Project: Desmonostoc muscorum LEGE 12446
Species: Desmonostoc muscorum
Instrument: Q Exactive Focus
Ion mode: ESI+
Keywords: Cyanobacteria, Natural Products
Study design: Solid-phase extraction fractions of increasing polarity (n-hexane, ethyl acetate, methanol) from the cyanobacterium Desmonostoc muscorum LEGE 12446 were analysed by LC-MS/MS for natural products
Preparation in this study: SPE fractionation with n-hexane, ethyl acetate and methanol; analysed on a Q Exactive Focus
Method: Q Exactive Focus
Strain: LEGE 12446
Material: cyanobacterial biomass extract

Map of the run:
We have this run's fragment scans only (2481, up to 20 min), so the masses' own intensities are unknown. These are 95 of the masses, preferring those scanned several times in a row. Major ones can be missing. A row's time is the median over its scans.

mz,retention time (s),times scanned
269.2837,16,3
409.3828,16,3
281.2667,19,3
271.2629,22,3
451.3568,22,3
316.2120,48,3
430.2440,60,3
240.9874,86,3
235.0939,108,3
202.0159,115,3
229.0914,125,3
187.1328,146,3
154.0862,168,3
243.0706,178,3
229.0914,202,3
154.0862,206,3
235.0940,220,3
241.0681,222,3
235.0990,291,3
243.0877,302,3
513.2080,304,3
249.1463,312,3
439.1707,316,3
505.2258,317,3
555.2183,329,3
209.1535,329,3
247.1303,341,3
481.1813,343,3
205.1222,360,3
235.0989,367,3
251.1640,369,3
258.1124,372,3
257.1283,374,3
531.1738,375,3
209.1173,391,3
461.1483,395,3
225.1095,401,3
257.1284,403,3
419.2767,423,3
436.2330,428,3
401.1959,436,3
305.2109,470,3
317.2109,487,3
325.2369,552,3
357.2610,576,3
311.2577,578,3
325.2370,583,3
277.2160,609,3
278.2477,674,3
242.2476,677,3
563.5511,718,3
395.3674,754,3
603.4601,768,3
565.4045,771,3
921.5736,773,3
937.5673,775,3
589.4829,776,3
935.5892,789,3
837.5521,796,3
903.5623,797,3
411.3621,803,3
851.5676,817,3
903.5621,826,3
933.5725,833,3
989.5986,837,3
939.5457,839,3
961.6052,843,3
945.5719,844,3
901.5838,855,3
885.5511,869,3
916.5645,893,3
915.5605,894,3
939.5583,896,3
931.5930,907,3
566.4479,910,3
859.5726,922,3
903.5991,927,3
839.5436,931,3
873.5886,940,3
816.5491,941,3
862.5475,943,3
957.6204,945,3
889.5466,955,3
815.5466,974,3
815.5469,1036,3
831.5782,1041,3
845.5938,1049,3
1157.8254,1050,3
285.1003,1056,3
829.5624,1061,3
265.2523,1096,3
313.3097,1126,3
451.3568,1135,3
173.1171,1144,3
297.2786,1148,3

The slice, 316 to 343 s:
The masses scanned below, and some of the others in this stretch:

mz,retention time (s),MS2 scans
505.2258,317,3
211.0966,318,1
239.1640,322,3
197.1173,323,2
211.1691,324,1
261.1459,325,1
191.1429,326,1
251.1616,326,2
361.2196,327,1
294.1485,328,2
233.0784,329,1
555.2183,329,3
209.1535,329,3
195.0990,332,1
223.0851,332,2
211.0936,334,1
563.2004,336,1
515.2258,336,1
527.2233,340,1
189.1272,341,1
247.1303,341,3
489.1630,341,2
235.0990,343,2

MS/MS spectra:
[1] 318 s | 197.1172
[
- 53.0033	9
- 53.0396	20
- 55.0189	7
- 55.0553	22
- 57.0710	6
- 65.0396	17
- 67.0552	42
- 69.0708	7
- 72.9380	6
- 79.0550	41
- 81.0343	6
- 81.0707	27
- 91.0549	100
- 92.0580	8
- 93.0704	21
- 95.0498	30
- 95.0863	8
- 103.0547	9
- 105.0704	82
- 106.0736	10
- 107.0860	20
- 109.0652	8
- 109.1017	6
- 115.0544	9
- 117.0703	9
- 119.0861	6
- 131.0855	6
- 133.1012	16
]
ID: Likely formula C11H16O3 ([M+H]+, ion C11H17O3+).
Structure candidates for C11H16O3 [M+H]+, most likely first: Loliolide, CC1(C)CC(O)CC2(C)OC(=O)C=C12, p=0.15 | something else, p=0.85

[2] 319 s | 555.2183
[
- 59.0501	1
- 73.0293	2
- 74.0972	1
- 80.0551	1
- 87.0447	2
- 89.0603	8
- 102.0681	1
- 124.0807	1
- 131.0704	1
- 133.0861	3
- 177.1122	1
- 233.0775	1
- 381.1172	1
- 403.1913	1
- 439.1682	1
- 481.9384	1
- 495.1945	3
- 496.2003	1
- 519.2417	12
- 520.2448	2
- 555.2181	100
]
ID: Fragments with one fitting formula: 89.0603 C4H9O2+, 87.0447 C4H7O2+, 74.0972 C4H12N+, 73.0293 C3H5O2+. Formula: undetermined. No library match.

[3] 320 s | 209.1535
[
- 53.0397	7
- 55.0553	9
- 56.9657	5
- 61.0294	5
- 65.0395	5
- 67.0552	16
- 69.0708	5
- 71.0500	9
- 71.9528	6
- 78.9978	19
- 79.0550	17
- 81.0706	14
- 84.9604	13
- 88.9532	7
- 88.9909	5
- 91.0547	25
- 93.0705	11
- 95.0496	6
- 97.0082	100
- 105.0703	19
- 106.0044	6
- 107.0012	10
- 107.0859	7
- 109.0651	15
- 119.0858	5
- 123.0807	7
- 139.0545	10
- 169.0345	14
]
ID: Likely formula C13H20O2 ([M+H]+, ion C13H21O2+). Much of the strong signal is not assigned to this ion.

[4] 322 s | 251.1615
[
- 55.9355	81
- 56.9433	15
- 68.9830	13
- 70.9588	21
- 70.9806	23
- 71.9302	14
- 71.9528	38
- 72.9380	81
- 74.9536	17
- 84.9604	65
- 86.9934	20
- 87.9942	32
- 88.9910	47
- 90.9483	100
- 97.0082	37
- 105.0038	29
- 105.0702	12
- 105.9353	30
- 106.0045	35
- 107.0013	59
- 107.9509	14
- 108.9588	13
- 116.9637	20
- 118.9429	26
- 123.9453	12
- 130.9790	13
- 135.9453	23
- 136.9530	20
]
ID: Formula: undetermined. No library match.

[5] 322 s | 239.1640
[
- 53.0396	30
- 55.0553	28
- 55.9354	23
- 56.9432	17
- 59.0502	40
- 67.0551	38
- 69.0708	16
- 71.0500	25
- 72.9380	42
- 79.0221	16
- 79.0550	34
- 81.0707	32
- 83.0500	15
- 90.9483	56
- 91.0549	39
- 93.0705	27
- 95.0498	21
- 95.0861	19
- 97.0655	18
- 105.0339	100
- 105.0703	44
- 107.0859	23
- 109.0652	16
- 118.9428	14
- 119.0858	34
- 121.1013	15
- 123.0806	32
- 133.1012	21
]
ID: Likely formula C14H22O3 ([M+H]+, ion C14H23O3+).

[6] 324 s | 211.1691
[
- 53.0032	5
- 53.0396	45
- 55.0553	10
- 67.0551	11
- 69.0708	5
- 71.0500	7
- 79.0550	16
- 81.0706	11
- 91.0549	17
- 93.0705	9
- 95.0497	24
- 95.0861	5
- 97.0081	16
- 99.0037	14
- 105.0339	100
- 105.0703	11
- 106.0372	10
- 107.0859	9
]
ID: Likely formula C13H22O2 ([M+H]+, ion C13H23O2+).

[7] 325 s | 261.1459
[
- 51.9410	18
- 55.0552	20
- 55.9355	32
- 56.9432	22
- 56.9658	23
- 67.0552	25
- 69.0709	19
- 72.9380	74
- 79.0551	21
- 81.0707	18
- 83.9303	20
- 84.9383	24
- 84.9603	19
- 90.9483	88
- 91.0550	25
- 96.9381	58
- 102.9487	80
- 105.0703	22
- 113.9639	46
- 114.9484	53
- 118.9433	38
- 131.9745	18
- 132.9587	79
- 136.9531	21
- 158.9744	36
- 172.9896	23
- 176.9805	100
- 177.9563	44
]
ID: Appears at about the same time as scan 5, and the two masses fit one molecule, C14H22O3, as [M+H]+ there and [M+Na]+ here. The ion is then C14H22NaO3+.

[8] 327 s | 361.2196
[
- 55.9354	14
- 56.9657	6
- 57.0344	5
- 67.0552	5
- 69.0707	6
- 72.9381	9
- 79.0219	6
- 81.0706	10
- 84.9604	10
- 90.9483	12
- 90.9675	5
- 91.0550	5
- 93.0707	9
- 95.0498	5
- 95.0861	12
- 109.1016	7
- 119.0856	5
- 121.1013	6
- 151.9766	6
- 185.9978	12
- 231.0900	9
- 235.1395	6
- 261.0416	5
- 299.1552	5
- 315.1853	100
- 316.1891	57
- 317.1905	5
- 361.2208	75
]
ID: Fragments with one fitting formula: 109.1016 C8H13+, 95.0861 C7H11+, 93.0707 C7H9+, 81.0706 C6H9+, 69.0707 C5H9+. Formula: undetermined. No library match.

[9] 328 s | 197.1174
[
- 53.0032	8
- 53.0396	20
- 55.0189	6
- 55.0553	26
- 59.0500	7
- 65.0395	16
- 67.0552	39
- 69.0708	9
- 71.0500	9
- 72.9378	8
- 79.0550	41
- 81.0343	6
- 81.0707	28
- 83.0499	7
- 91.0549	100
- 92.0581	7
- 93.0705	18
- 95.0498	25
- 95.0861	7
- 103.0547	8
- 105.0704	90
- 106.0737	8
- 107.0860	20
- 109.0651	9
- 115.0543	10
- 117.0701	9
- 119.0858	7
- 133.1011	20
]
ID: Likely formula C11H16O3 ([M+H]+, ion C11H17O3+).
Structure candidates for C11H16O3 [M+H]+, most likely first: Loliolide, CC1(C)CC(O)CC2(C)OC(=O)C=C12, p=0.15 | something else, p=0.85

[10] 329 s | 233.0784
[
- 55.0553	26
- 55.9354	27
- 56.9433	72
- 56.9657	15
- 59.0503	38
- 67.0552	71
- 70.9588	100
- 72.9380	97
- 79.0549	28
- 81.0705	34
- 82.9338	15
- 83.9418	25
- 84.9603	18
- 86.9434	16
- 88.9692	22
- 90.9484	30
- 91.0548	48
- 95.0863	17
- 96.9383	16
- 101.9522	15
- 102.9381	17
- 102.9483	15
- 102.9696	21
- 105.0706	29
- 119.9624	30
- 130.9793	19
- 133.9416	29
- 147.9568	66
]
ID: Likely formula C11H14O4 ([M+Na]+, ion C11H14NaO4+). Much of the strong signal is not assigned to this ion.

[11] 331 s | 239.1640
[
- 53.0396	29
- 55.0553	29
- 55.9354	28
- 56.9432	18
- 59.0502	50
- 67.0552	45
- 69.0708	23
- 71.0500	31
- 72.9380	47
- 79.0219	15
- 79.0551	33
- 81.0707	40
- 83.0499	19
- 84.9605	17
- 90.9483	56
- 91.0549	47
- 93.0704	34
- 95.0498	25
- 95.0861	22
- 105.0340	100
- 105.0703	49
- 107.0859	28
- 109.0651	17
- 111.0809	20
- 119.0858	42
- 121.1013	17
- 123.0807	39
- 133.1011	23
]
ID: Likely formula C14H22O3 ([M+H]+, ion C14H23O3+).

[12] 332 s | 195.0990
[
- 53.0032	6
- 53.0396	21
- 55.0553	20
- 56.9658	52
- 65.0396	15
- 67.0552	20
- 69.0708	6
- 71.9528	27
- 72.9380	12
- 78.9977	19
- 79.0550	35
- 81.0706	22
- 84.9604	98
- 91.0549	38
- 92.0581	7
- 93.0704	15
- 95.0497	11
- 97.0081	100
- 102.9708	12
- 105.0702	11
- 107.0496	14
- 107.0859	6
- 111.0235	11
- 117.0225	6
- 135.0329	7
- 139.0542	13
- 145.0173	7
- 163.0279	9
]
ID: Likely formula C9H16O3 ([M+Na]+, ion C9H16NaO3+). Much of the strong signal is not assigned to this ion.

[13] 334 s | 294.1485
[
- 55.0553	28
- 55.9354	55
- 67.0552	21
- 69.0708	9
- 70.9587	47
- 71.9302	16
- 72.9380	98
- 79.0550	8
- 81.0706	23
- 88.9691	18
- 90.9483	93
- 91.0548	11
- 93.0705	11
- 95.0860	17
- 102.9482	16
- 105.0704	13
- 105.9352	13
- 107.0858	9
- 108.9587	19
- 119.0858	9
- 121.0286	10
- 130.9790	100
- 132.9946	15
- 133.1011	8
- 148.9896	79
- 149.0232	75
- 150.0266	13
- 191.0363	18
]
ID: Likely iron adduct ion: FeC13H29NONa+.

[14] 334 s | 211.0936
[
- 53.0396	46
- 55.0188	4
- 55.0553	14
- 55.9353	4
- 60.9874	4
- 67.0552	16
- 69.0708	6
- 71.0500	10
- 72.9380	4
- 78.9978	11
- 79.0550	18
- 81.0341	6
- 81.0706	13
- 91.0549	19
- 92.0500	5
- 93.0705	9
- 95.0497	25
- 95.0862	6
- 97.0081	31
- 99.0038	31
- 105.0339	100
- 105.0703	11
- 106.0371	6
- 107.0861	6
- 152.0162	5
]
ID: Ion formula probably C9H16NaO4+. This spectrum alone may not be enough to confirm it.

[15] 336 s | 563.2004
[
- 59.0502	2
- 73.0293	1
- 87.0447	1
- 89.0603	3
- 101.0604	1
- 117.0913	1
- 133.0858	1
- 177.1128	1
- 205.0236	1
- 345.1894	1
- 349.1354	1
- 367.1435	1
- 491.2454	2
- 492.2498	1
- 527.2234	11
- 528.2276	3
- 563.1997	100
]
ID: Fragments with one fitting formula: 89.0603 C4H9O2+, 87.0447 C4H7O2+, 73.0293 C3H5O2+. Formula: undetermined. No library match.

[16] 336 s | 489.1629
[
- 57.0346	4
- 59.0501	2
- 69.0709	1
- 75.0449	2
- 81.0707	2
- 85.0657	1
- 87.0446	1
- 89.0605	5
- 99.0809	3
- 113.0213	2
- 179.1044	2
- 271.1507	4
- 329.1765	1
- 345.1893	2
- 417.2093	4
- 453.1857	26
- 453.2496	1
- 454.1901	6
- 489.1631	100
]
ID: Fragments with one fitting formula: 99.0809 C6H11O+, 89.0605 C4H9O2+, 87.0446 C4H7O2+, 81.0707 C6H9+, 75.0449 C3H7O2+. Formula: undetermined. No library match.

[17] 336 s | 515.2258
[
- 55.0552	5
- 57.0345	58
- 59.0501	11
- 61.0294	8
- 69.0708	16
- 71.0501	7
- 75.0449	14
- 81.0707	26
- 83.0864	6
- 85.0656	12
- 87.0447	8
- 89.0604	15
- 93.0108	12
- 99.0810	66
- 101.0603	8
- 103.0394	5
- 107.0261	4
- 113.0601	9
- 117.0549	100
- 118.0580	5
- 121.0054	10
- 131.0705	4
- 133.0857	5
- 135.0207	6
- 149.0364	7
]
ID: Fragments with one fitting formula: 117.0549 C5H9O3+, 99.0810 C6H11O+, 89.0604 C4H9O2+, 81.0707 C6H9+, 69.0708 C5H9+. Formula: undetermined. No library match.

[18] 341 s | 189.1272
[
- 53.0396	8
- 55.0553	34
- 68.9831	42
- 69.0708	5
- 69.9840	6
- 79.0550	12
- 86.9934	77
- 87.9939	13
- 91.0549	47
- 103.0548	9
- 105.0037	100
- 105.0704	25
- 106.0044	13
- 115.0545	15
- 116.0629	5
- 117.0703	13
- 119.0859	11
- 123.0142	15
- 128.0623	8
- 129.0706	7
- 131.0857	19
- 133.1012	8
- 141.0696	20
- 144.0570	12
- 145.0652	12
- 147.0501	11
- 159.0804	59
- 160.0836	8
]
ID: Ion formula probably C13H17O+.

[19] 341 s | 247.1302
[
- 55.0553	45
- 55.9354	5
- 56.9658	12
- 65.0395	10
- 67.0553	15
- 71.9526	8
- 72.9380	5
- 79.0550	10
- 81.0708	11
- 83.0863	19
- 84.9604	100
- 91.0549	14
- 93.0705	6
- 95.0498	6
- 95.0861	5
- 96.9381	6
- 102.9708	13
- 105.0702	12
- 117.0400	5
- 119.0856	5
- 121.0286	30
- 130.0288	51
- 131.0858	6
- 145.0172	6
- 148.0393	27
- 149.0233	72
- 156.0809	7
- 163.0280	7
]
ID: Likely formula C13H20O3 ([M+Na]+, ion C13H20NaO3+). Much of the strong signal is not assigned to this ion.

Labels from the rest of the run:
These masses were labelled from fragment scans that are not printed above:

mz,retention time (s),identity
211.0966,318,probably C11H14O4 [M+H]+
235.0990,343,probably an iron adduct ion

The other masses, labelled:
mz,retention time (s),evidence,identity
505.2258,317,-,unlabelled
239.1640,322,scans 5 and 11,probably C14H22O3 [M+H]+
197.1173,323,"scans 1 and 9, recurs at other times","probably C11H16O3 [M+H]+ (perhaps background, or a peak's tail)"
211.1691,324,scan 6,probably C13H22O2 [M+H]+
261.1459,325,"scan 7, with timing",probably [M+Na]+ of the molecule that gives 239.1640 (C14H22O3)
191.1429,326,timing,probably [M+H-H2O]+ of the molecule that gives 209.1535 (C13H20O2)
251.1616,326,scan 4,unlabelled
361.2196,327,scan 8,unlabelled
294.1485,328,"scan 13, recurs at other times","probably an iron adduct ion (perhaps background, or a peak's tail)"
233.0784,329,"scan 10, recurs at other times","probably C11H14O4 [M+Na]+ (the spectrum may be mixed) (perhaps background, or a peak's tail)"
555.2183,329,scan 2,unlabelled
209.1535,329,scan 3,probably C13H20O2 [M+H]+ (the spectrum may be mixed)
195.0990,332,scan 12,probably C9H16O3 [M+Na]+ (the spectrum may be mixed)
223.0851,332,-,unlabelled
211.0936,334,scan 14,tentatively C9H16NaO4+
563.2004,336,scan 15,unlabelled
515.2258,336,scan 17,unlabelled
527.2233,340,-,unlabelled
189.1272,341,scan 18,tentatively C13H17O+
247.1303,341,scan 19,probably C13H20O3 [M+Na]+ (the spectrum may be mixed)
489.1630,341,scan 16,unlabelled

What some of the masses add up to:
- At 322 s, 2 masses probably come from one molecule, C14H22O3: 239.1640 [M+H]+ and 261.1459 [M+Na]+.
- At 329 s, 2 masses probably come from one molecule, C13H20O2: 209.1535 [M+H]+ and 191.1429 [M+H-H2O]+.